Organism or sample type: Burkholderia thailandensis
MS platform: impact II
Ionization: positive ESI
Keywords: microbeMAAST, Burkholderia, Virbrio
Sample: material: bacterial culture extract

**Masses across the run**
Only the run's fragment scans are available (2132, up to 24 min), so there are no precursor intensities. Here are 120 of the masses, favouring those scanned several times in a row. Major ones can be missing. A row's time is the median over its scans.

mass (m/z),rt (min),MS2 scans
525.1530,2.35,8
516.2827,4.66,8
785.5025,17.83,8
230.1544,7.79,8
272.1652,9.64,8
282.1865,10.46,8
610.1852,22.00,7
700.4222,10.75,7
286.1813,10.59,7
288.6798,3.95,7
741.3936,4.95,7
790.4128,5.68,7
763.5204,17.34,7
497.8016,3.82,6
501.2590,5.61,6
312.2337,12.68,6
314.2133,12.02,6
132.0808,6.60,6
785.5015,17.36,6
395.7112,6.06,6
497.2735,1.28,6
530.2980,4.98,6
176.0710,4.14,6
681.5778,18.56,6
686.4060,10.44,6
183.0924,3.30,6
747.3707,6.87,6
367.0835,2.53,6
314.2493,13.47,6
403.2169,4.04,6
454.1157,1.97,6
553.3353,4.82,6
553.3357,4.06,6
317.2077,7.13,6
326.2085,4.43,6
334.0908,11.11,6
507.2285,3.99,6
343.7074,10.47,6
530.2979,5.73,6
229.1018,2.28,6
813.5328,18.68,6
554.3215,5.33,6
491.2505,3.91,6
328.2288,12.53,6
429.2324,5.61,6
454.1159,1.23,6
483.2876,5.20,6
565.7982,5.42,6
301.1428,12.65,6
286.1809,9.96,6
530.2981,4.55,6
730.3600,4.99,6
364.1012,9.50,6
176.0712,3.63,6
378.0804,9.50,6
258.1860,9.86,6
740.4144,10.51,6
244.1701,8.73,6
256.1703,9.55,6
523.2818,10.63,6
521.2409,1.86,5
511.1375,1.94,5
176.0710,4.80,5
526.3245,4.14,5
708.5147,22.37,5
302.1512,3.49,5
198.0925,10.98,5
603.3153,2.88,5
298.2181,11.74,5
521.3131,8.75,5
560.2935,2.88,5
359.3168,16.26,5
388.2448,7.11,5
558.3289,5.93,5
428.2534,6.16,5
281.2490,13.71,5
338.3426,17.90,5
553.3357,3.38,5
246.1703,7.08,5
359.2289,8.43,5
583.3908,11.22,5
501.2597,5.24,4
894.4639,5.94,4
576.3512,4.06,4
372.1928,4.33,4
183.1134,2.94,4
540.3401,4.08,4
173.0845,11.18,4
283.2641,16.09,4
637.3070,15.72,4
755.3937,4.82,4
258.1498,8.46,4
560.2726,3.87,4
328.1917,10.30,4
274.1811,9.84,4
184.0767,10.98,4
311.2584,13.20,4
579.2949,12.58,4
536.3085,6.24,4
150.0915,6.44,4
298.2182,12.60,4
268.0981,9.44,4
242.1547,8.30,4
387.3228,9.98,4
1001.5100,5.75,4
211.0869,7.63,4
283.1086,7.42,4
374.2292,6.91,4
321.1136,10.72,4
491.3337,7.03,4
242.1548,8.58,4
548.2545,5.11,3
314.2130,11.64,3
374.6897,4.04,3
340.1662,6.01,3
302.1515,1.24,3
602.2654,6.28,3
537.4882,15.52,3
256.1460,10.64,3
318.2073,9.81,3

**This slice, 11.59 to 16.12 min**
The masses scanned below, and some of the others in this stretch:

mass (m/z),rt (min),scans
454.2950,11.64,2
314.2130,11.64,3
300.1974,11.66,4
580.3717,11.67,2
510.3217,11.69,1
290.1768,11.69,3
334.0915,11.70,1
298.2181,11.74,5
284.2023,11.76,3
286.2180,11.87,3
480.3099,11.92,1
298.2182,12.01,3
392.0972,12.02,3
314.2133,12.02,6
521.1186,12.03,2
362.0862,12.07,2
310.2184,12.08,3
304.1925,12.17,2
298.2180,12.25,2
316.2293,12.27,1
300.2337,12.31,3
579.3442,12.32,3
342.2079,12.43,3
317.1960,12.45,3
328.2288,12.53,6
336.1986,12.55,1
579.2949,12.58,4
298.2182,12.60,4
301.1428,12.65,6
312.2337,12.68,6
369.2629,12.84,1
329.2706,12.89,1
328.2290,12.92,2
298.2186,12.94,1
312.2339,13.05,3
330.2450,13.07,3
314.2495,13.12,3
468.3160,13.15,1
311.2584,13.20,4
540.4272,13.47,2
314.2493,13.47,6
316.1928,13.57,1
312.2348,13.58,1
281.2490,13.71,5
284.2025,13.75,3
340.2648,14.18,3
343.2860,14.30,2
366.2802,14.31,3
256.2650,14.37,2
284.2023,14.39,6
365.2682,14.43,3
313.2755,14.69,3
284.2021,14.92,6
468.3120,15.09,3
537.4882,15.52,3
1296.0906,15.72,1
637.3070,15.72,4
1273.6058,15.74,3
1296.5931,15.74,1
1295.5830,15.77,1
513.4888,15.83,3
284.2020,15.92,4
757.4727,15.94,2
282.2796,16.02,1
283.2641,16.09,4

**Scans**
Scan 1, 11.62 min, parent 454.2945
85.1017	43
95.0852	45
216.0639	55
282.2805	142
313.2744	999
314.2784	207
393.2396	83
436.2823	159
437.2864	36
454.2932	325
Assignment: Fragments are those of a lysophosphatidylethanolamine. Mass fits LPE 16:0, C21H44NO7P, as [M+H]+.
Peaks: 85.1017 C6H13+; 95.0852 C7H11+; 216.0639 C5H15NO6P+; 282.2805 C18H36NO+ loss of C3H9O6P; 313.2744 C19H37O3+ loss of C2H8NO4P; 393.2396 C19H38O6P+ loss of C2H7NO; 436.2823 C21H43NO6P+ loss of H2O; 454.2932 C21H45NO7P+ (precursor)

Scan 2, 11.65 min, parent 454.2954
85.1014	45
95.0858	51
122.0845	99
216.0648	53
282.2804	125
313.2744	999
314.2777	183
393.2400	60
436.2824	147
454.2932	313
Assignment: lysophosphatidylethanolamine; LPE 16:0; C21H44NO7P; [M+H]+.
Peaks: 85.1014 C6H13+; 95.0858 C7H11+; 282.2804 C18H36NO+ loss of C3H9O6P; 313.2744 C19H37O3+ loss of C2H8NO4P; 393.2400 C19H38O6P+ loss of C2H7NO; 436.2824 C21H43NO6P+ loss of H2O; 454.2932 C21H45NO7P+ (precursor)

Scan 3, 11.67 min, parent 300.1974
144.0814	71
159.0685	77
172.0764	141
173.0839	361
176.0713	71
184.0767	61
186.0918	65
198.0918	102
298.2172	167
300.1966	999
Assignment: Ion C19H26NO2+, likely [M+H]+ of C19H25NO2; structure open. Likely class: Quinolines and derivatives.
Chance of each structure for C19H25NO2 [M+H]+: 0.30 1-hydroxy-3-methyl-2-[(E)-non-2-enyl]quinolin-4-one, CCCCCCC=CCc1c(C)c(=O)c2ccccc2n1O; 0.70 something else
Peaks: 144.0814 C10H10N+ loss of C9H16O2; 159.0685 C10H9NO+•; 172.0764 C11H10NO+ loss of C8H16O; 173.0839 C11H11NO+•; 176.0713 C10H10NO2+ loss of C9H16; 184.0767 C12H10NO+ loss of C7H16O; 186.0918 C12H12NO+ loss of C7H14O; 198.0918 C13H12NO+ loss of C6H14O; 300.1966 C19H26NO2+ (precursor)

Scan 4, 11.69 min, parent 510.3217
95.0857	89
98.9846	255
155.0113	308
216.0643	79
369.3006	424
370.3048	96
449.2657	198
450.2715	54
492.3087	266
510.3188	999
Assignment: Ion C24H49NO8P+, likely [M+H]+ of C24H48NO8P; structure open. Likely class: Glycerophospholipids.
Peaks: 95.0857 C7H11+; 98.9846 H4O4P+; 155.0113 C3H8O5P+; 369.3006 C22H41O4+ loss of C2H8NO4P; 449.2657 C22H42O7P+ loss of C2H7NO; 492.3087 C24H47NO7P+ loss of H2O; 510.3188 C24H49NO8P+ (precursor)

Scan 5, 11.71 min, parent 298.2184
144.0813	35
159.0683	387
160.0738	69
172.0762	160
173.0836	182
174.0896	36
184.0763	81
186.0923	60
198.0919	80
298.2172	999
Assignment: [M+H]+ of C20H27NO; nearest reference CCCCCCCCC=CCc1cc(=O)c2ccccc2[nH]1, or a close isomer. Chain isomers are possible.
Peaks: 159.0683 C10H9NO+•; 172.0762 C11H10NO+ loss of C9H18; 173.0836 C11H11NO+•; 184.0763 C12H10NO+ loss of C8H18; 186.0923 C12H12NO+ loss of C8H16; 198.0919 C13H12NO+ loss of C7H16; 298.2172 C20H28NO+ (precursor)

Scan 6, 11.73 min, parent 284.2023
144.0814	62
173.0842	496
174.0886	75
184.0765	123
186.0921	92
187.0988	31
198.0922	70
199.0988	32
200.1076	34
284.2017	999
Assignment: Composition C19H26NO+; not identified further. Likely class: Quinolines and derivatives.
Peaks: 144.0814 C10H10N+ loss of C9H16O; 173.0842 C11H11NO+•; 184.0765 C12H10NO+ loss of C7H16; 186.0921 C12H12NO+ loss of C7H14; 198.0922 C13H12NO+ loss of C6H14; 200.1076 C13H14NO+ loss of C6H12; 284.2017 C19H26NO+ (precursor)

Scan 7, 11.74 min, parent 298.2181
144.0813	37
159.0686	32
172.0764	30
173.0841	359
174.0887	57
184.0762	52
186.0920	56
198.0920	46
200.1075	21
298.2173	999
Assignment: Ion C20H28NO+, likely [M+H]+ of C20H27NO; structure open. Likely class: Quinolines and derivatives.
Chance of each structure for C20H27NO [M+H]+: 0.08 2-dec-2-enyl-3-methyl-1H-quinolin-4-one, CCCCCCCC=CCc1[nH]c2ccccc2c(=O)c1C (in silico); 0.07 3-ethyl-2-non-2-enyl-1H-quinolin-4-one, CCCCCCC=CCc1[nH]c2ccccc2c(=O)c1CC; 0.04 1,3-dimethyl-2-[(E)-non-2-enyl]quinolin-4-one, CCCCCCC=CCc1c(C)c(=O)c2ccccc2n1C; 0.81 something else
Peaks: 144.0813 C10H10N+ loss of C10H18O; 172.0764 C11H10NO+ loss of C9H18; 173.0841 C11H11NO+•; 184.0762 C12H10NO+ loss of C8H18; 186.0920 C12H12NO+ loss of C8H16; 198.0920 C13H12NO+ loss of C7H16; 200.1075 C13H14NO+ loss of C7H14; 298.2173 C20H28NO+ (precursor)

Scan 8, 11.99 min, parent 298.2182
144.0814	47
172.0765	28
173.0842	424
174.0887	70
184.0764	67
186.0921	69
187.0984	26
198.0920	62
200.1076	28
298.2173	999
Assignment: Ion C20H28NO+, likely [M+H]+ of C20H27NO; structure open. Likely class: Quinolines and derivatives.
Chance of each structure for C20H27NO [M+H]+: 0.08 2-dec-2-enyl-3-methyl-1H-quinolin-4-one, CCCCCCCC=CCc1[nH]c2ccccc2c(=O)c1C (in silico); 0.07 3-ethyl-2-non-2-enyl-1H-quinolin-4-one, CCCCCCC=CCc1[nH]c2ccccc2c(=O)c1CC; 0.04 1,3-dimethyl-2-[(E)-non-2-enyl]quinolin-4-one, CCCCCCC=CCc1c(C)c(=O)c2ccccc2n1C; 0.81 something else
Peaks: 144.0814 C10H10N+ loss of C10H18O; 172.0765 C11H10NO+ loss of C9H18; 173.0842 C11H11NO+•; 184.0764 C12H10NO+ loss of C8H18; 186.0921 C12H12NO+ loss of C8H16; 198.0920 C13H12NO+ loss of C7H16; 200.1076 C13H14NO+ loss of C7H14; 298.2173 C20H28NO+ (precursor)

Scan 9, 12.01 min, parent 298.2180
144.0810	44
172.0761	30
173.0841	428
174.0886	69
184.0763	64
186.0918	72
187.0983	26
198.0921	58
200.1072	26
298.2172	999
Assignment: Ion C20H28NO+, likely [M+H]+ of C20H27NO; structure open. Likely class: Quinolines and derivatives.
Chance of each structure for C20H27NO [M+H]+: 0.08 2-dec-2-enyl-3-methyl-1H-quinolin-4-one, CCCCCCCC=CCc1[nH]c2ccccc2c(=O)c1C (in silico); 0.07 3-ethyl-2-non-2-enyl-1H-quinolin-4-one, CCCCCCC=CCc1[nH]c2ccccc2c(=O)c1CC; 0.04 1,3-dimethyl-2-[(E)-non-2-enyl]quinolin-4-one, CCCCCCC=CCc1c(C)c(=O)c2ccccc2n1C; 0.81 something else
Peaks: 144.0810 C10H10N+ loss of C10H18O; 172.0761 C11H10NO+ loss of C9H18; 173.0841 C11H11NO+•; 184.0763 C12H10NO+ loss of C8H18; 186.0918 C12H12NO+ loss of C8H16; 198.0921 C13H12NO+ loss of C7H16; 200.1072 C13H14NO+ loss of C7H14; 298.2172 C20H28NO+ (precursor)

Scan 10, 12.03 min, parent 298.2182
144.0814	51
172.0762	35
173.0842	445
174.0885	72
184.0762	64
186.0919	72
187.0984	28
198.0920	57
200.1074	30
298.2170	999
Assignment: Ion C20H28NO+, likely [M+H]+ of C20H27NO; structure open. Likely class: Quinolines and derivatives.
Chance of each structure for C20H27NO [M+H]+: 0.08 2-dec-2-enyl-3-methyl-1H-quinolin-4-one, CCCCCCCC=CCc1[nH]c2ccccc2c(=O)c1C (in silico); 0.07 3-ethyl-2-non-2-enyl-1H-quinolin-4-one, CCCCCCC=CCc1[nH]c2ccccc2c(=O)c1CC; 0.04 1,3-dimethyl-2-[(E)-non-2-enyl]quinolin-4-one, CCCCCCC=CCc1c(C)c(=O)c2ccccc2n1C; 0.81 something else
Peaks: 144.0814 C10H10N+ loss of C10H18O; 172.0762 C11H10NO+ loss of C9H18; 173.0842 C11H11NO+•; 184.0762 C12H10NO+ loss of C8H18; 186.0919 C12H12NO+ loss of C8H16; 198.0920 C13H12NO+ loss of C7H16; 200.1074 C13H14NO+ loss of C7H14; 298.2170 C20H28NO+ (precursor)

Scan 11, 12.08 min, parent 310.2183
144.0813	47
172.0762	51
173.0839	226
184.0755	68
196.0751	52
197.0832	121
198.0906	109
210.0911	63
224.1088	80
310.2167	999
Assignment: Ion C21H28NO+, likely [M+H]+ of C21H27NO; structure open. Likely class: Quinolines and derivatives.
Chance of each structure for C21H27NO [M+H]+: 0.10 CCCCCCC=CC=CCc1[nH]c2ccccc2c(=O)c1C (in silico); 0.07 CCCCCCCC=CC=Cc1cc(=O)c2ccccc2n1C (in silico); 0.83 something else
Peaks: 144.0813 C10H10N+ loss of C11H18O; 172.0762 C11H10NO+ loss of C10H18; 173.0839 C11H11NO+•; 184.0755 C12H10NO+ loss of C9H18; 196.0751 C13H10NO+ loss of C8H18; 197.0832 C13H11NO+•; 198.0906 C13H12NO+ loss of C8H16; 210.0911 C14H12NO+ loss of C7H16; 310.2167 C21H28NO+ (precursor)

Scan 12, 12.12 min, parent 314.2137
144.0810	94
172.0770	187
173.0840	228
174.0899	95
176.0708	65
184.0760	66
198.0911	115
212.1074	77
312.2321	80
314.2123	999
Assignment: Ion C20H28NO2+, likely [M+H]+ of C20H27NO2; structure open. Likely class: Quinolines and derivatives.
Chance of each structure for C20H27NO2 [M+H]+: 0.10 1-methoxy-3-methyl-2-[(E)-non-2-enyl]quinolin-4-one, CCCCCCC=CCc1c(C)c(=O)c2ccccc2n1OC; 0.04 2-((Z)-undec-4'-enyl)-4-hydroxyquinoline N-oxide, CCCCCCC=CCCCc1cc(O)c2ccccc2[n+]1[O-]; 0.03 CCCCCCCC=CCc1c(C)c(O)c2ccccc2[n+]1[O-] (in silico); 0.83 something else
Peaks: 144.0810 C10H10N+ loss of C10H18O2; 173.0840 C11H11NO+•; 176.0708 C10H10NO2+ loss of C10H18; 184.0760 C12H10NO+ loss of C8H18O; 198.0911 C13H12NO+ loss of C7H16O; 212.1074 C14H14NO+ loss of C6H14O; 314.2123 C20H28NO2+ (precursor)

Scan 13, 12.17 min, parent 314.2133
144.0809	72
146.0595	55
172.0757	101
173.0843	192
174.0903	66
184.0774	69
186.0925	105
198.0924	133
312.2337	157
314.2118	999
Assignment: Ion C20H28NO2+, likely [M+H]+ of C20H27NO2; structure open. Likely class: Quinolines and derivatives.
Chance of each structure for C20H27NO2 [M+H]+: 0.10 1-methoxy-3-methyl-2-[(E)-non-2-enyl]quinolin-4-one, CCCCCCC=CCc1c(C)c(=O)c2ccccc2n1OC; 0.04 2-((Z)-undec-4'-enyl)-4-hydroxyquinoline N-oxide, CCCCCCC=CCCCc1cc(O)c2ccccc2[n+]1[O-]; 0.03 CCCCCCCC=CCc1c(C)c(O)c2ccccc2[n+]1[O-] (in silico); 0.83 something else
Peaks: 144.0809 C10H10N+ loss of C10H18O2; 146.0595 C9H8NO+ loss of C11H20O; 172.0757 C11H10NO+ loss of C9H18O; 173.0843 C11H11NO+•; 198.0924 C13H12NO+ loss of C7H16O; 314.2118 C20H28NO2+ (precursor)

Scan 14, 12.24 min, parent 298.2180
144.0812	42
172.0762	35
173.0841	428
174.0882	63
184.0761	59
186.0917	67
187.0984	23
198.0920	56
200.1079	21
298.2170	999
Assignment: Ion C20H28NO+, likely [M+H]+ of C20H27NO; structure open. Likely class: Quinolines and derivatives.
Chance of each structure for C20H27NO [M+H]+: 0.08 2-dec-2-enyl-3-methyl-1H-quinolin-4-one, CCCCCCCC=CCc1[nH]c2ccccc2c(=O)c1C (in silico); 0.07 3-ethyl-2-non-2-enyl-1H-quinolin-4-one, CCCCCCC=CCc1[nH]c2ccccc2c(=O)c1CC; 0.04 1,3-dimethyl-2-[(E)-non-2-enyl]quinolin-4-one, CCCCCCC=CCc1c(C)c(=O)c2ccccc2n1C; 0.81 something else
Peaks: 144.0812 C10H10N+ loss of C10H18O; 172.0762 C11H10NO+ loss of C9H18; 173.0841 C11H11NO+•; 184.0761 C12H10NO+ loss of C8H18; 186.0917 C12H12NO+ loss of C8H16; 198.0920 C13H12NO+ loss of C7H16; 200.1079 C13H14NO+ loss of C7H14; 298.2170 C20H28NO+ (precursor)

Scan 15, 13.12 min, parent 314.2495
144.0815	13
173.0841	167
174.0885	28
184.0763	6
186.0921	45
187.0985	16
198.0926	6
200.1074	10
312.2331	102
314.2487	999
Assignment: [M+H]+ of C21H31NO; probably 3-methyl-2-undecyl-1H-quinolin-4-one, CCCCCCCCCCCc1[nH]c2ccccc2c(=O)c1C or a near isomer. Likely class: Quinolines and derivatives.
Peaks: 144.0815 C10H10N+ loss of C11H22O; 173.0841 C11H11NO+•; 186.0921 C12H12NO+ loss of C9H20; 200.1074 C13H14NO+ loss of C8H18; 314.2487 C21H32NO+ (precursor)

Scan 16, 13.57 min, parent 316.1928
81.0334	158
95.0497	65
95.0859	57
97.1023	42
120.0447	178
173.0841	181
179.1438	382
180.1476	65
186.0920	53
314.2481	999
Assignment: Ion C19H26NO3+, likely [M+H]+ of C19H25NO3; structure open.

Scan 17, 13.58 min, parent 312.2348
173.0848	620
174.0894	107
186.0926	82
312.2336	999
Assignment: Tentative composition C21H30NO+. A better scan would help confirm this.

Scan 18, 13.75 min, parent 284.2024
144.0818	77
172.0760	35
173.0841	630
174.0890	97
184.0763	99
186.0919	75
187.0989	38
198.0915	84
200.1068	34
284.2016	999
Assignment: [M+H]+ of C19H25NO; best candidate, uncertain: 3-methyl-2-[(E)-non-2-enyl]-1H-quinolin-4-one, CCCCCCC=CCc1[nH]c2ccccc2c(=O)c1C. Likely class: Quinolines and derivatives.
Chance of each structure for C19H25NO [M+H]+: 0.62 3-methyl-2-[(E)-non-2-enyl]-1H-quinolin-4-one, CCCCCCC=CCc1[nH]c2ccccc2c(=O)c1C; 0.06 2-methyl-3-[(Z)-non-2-enyl]-1H-quinolin-4-one, CCCCCCC=CCc1c(C)[nH]c2ccccc2c1=O; 0.32 something else
Peaks: 144.0818 C10H10N+ loss of C9H16O; 172.0760 C11H10NO+ loss of C8H16; 173.0841 C11H11NO+•; 184.0763 C12H10NO+ loss of C7H16; 186.0919 C12H12NO+ loss of C7H14; 198.0915 C13H12NO+ loss of C6H14; 200.1068 C13H14NO+ loss of C6H12; 284.2016 C19H26NO+ (precursor)

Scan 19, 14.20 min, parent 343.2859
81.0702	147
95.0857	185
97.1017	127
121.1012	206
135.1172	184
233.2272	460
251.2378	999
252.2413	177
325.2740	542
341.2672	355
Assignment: Ion C20H39O4+, likely [M+H]+ of C20H38O4; structure open. Likely class: Glycerolipids.
Peaks: 81.0702 C6H9+; 95.0857 C7H11+; 97.1017 C7H13+; 121.1012 C9H13+; 135.1172 C10H15+; 233.2272 C17H29+; 251.2378 C17H31O+ loss of C3H8O3; 325.2740 C20H37O3+ loss of H2O

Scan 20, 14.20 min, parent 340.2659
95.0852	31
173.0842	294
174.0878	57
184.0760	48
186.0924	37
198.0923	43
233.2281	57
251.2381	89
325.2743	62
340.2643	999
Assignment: Ion C23H34NO+, likely [M+H]+ of C23H33NO; structure open. Likely class: Quinolines and derivatives. A better scan would help confirm this.
Chance of each structure for C23H33NO [M+H]+: 0.28 1-methyl-2-[(Z)-tridec-3-enyl]quinolin-4-one, CCCCCCCCCC=CCCc1cc(=O)c2ccccc2n1C; 0.05 CCCCCCCCCCC=CCc1[nH]c2ccccc2c(=O)c1C (in silico); 0.04 1-methyl-8-[(E)-tridec-2-enyl]quinolin-4-one, CCCCCCCCCCC=CCc1cccc2c(=O)ccn(C)c12; 0.63 something else
Peaks: 95.0852 C7H11+; 173.0842 C11H11NO+•; 184.0760 C12H10NO+ loss of C11H24; 186.0924 C12H12NO+ loss of C11H22; 198.0923 C13H12NO+ loss of C10H22; 251.2381 C17H31O+ loss of C6H3N; 340.2643 C23H34NO+ (precursor)

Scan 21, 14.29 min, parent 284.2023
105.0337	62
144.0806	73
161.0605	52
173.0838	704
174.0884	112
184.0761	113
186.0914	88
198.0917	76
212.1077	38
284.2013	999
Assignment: [M+H]+ of C19H25NO; best candidate, uncertain: 3-methyl-2-[(E)-non-2-enyl]-1H-quinolin-4-one, CCCCCCC=CCc1[nH]c2ccccc2c(=O)c1C. Likely class: Quinolines and derivatives.
Chance of each structure for C19H25NO [M+H]+: 0.62 3-methyl-2-[(E)-non-2-enyl]-1H-quinolin-4-one, CCCCCCC=CCc1[nH]c2ccccc2c(=O)c1C; 0.06 2-methyl-3-[(Z)-non-2-enyl]-1H-quinolin-4-one, CCCCCCC=CCc1c(C)[nH]c2ccccc2c1=O; 0.32 something else
Peaks: 105.0337 C7H5O+ loss of C12H21N; 144.0806 C10H10N+ loss of C9H16O; 173.0838 C11H11NO+•; 184.0761 C12H10NO+ loss of C7H16; 186.0914 C12H12NO+ loss of C7H14; 198.0917 C13H12NO+ loss of C6H14; 212.1077 C14H14NO+ loss of C5H12; 284.2013 C19H26NO+ (precursor)

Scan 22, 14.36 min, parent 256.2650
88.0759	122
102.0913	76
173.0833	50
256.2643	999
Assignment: [M+H]+ of C16H33NO; a weak lead is Palmitamide, CCCCCCCCCCCCCCCC(N)=O or something close to it.
Chance of each structure for C16H33NO [M+H]+: 0.34 Palmitamide, CCCCCCCCCCCCCCCC(N)=O; 0.07 N-(12-methyltridecyl)acetamide, CC(=O)NCCCCCCCCCCCC(C)C; 0.06 N-tetradecylacetamide, CCCCCCCCCCCCCCNC(C)=O; 0.53 something else
Peaks: 88.0759 C4H10NO+ loss of C12H24; 102.0913 C5H12NO+ loss of C11H22; 256.2643 C16H34NO+ (precursor)

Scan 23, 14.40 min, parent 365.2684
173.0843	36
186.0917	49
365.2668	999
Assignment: Composition C20H38NaO4+; not identified further. This ion alone may not settle the call.

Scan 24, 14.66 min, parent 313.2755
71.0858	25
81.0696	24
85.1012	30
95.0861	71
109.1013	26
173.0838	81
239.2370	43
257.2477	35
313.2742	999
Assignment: Composition C19H37O3+; not identified further. Likely class: Glycerolipids.
Peaks: 71.0858 C5H11+; 81.0696 C6H9+; 85.1012 C6H13+; 95.0861 C7H11+; 109.1013 C8H13+; 239.2370 C16H31O+ loss of C3H6O2; 257.2477 C16H33O2+ loss of C3H4O; 313.2742 C19H37O3+ (precursor)

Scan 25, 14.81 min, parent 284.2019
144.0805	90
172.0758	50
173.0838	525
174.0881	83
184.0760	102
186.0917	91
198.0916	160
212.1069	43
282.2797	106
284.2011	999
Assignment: [M+H]+ of C19H25NO; best candidate, uncertain: 3-methyl-2-[(E)-non-2-enyl]-1H-quinolin-4-one, CCCCCCC=CCc1[nH]c2ccccc2c(=O)c1C. Likely class: Quinolines and derivatives.
Chance of each structure for C19H25NO [M+H]+: 0.60 3-methyl-2-[(E)-non-2-enyl]-1H-quinolin-4-one, CCCCCCC=CCc1[nH]c2ccccc2c(=O)c1C; 0.06 2-methyl-3-[(Z)-non-2-enyl]-1H-quinolin-4-one, CCCCCCC=CCc1c(C)[nH]c2ccccc2c1=O; 0.34 something else
Peaks: 144.0805 C10H10N+ loss of C9H16O; 172.0758 C11H10NO+ loss of C8H16; 173.0838 C11H11NO+•; 184.0760 C12H10NO+ loss of C7H16; 186.0917 C12H12NO+ loss of C7H14; 198.0916 C13H12NO+ loss of C6H14; 212.1069 C14H14NO+ loss of C5H12; 284.2011 C19H26NO+ (precursor)

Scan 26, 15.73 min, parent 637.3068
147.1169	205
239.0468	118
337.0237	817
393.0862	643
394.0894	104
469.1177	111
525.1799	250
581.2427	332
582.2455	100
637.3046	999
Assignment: Tentative composition C33H51O8P2+.
Chance of each structure for C33H50O8P2 [M+H]+: 0.47 CC(C)(C)c1ccc(OP2(=O)OCC3(CO2)COP(=O)(Oc2ccc(C(C)(C)C)cc2C(C)(C)C)OC3)c(C(C)(C)C)c1; 0.53 something else
Peaks: 147.1169 C11H15+; 239.0468 C11H12O4P+; 337.0237 C11H15O8P2+; 393.0862 C15H23O8P2+; 469.1177 C21H27O8P2+ loss of C12H24; 525.1799 C25H35O8P2+ loss of C8H16; 581.2427 C29H43O8P2+ loss of C4H8; 637.3046 C33H51O8P2+ (precursor)

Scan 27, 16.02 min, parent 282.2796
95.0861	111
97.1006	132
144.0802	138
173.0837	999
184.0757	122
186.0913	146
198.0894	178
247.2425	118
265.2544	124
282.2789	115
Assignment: Tentative composition C18H36NO+. The call may need more than this one scan. Some main peaks are unassigned, so the spectrum may be mixed.

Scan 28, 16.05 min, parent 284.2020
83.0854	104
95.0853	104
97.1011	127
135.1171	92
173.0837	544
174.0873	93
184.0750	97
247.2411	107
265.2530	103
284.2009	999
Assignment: Ion C19H26NO+, likely [M+H]+ of C19H25NO; structure open.
Chance of each structure for C19H25NO [M+H]+: 0.22 3-methyl-2-[(E)-non-2-enyl]-1H-quinolin-4-one, CCCCCCC=CCc1[nH]c2ccccc2c(=O)c1C; 0.04 3-methyl-2-[(E)-non-1-enyl]-1H-quinolin-4-one, CCCCCCCC=Cc1[nH]c2ccccc2c(=O)c1C; 0.04 3-methyl-2-[(E)-non-2-enyl]-3H-quinolin-4-one, CCCCCCC=CCC1=Nc2ccccc2C(=O)C1C; 0.70 something else
Peaks: 83.0854 C6H11+; 95.0853 C7H11+ loss of C12H15NO; 97.1011 C7H13+ loss of C12H13NO; 135.1171 C10H15+ loss of C9H11NO; 173.0837 C11H11NO+•; 184.0750 C12H10NO+ loss of C7H16; 284.2009 C19H26NO+ (precursor)

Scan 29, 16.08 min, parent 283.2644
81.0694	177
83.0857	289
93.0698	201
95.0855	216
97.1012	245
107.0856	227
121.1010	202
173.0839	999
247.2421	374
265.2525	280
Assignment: Ion C18H35O2+, likely [M+H]+ of C18H34O2; structure open.
Peaks: 81.0694 C6H9+; 83.0857 C6H11+; 93.0698 C7H9+; 95.0855 C7H11+ loss of C11H24O2; 97.1012 C7H13+ loss of C11H22O2; 107.0856 C8H11+; 121.1010 C9H13+; 247.2421 C18H31+ loss of 2 H2O; 265.2525 C18H33O+ loss of H2O

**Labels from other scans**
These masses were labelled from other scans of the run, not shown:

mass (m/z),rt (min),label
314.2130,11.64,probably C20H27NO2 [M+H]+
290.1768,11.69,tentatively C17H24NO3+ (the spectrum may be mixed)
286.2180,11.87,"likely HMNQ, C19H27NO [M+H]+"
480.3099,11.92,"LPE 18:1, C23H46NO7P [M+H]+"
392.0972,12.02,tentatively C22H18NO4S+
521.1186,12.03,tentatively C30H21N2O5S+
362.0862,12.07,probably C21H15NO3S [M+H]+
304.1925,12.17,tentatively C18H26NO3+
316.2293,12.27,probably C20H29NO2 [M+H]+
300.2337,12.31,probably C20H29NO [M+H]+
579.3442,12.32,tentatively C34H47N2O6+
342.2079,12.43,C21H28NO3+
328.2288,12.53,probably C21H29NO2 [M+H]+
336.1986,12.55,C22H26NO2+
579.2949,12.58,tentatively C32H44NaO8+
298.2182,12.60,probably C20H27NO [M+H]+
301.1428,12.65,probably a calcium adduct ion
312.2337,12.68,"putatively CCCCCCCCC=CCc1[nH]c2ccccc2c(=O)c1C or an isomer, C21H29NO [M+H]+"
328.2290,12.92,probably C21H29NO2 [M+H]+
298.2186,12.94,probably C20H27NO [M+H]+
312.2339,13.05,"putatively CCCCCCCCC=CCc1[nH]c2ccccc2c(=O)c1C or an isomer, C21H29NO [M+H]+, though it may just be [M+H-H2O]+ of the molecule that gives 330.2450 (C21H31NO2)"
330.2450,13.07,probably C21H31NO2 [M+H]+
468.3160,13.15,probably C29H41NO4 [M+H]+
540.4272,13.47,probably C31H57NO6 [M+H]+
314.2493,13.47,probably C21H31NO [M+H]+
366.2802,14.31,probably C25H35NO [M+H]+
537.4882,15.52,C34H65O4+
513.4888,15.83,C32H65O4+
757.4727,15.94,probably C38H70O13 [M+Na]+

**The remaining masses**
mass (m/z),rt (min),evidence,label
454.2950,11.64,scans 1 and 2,"LPE 16:0, C21H44NO7P [M+H]+"
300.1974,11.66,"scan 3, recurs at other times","probably C19H25NO2 [M+H]+ (perhaps background, or a peak's tail)"
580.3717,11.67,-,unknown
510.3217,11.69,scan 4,probably C24H48NO8P [M+H]+
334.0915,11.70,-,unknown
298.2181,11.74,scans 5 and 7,"tentatively CCCCCCCCC=CCc1cc(=O)c2ccccc2[nH]1 or an isomer, C20H27NO [M+H]+"
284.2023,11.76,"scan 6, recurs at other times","C19H26NO+ (perhaps background, or a peak's tail)"
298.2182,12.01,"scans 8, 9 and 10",probably C20H27NO [M+H]+
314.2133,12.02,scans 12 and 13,probably C20H27NO2 [M+H]+
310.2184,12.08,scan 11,probably C21H27NO [M+H]+
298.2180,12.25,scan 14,probably C20H27NO [M+H]+
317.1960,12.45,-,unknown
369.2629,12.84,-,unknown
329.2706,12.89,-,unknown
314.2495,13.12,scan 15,"likely 3-methyl-2-undecyl-1H-quinolin-4-one or an isomer, C21H31NO [M+H]+"
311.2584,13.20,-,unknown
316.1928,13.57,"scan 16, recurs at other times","probably C19H25NO3 [M+H]+ (perhaps background, or a peak's tail)"
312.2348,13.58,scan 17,tentatively C21H30NO+
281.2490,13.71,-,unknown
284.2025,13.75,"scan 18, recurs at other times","tentatively 3-methyl-2-[(E)-non-2-enyl]-1H-quinolin-4-one, C19H25NO [M+H]+ (perhaps background, or a peak's tail)"
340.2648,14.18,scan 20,probably C23H33NO [M+H]+
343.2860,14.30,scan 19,probably C20H38O4 [M+H]+
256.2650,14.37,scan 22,"tentatively Palmitamide or an isomer, C16H33NO [M+H]+, usually a lab contaminant"
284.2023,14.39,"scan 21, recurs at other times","tentatively 3-methyl-2-[(E)-non-2-enyl]-1H-quinolin-4-one, C19H25NO [M+H]+ (perhaps background, or a peak's tail)"
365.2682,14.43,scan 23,probably C20H38NaO4+
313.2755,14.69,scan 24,C19H37O3+
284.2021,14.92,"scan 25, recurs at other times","tentatively 3-methyl-2-[(E)-non-2-enyl]-1H-quinolin-4-one, C19H25NO [M+H]+ (perhaps background, or a peak's tail)"
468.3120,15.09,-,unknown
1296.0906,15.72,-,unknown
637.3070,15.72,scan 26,tentatively C33H51O8P2+
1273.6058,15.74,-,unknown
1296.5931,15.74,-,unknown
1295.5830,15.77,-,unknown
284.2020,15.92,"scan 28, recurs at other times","probably C19H25NO [M+H]+ (perhaps background, or a peak's tail)"
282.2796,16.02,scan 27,tentatively C18H36NO+ (the spectrum may be mixed)
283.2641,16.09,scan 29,probably C18H34O2 [M+H]+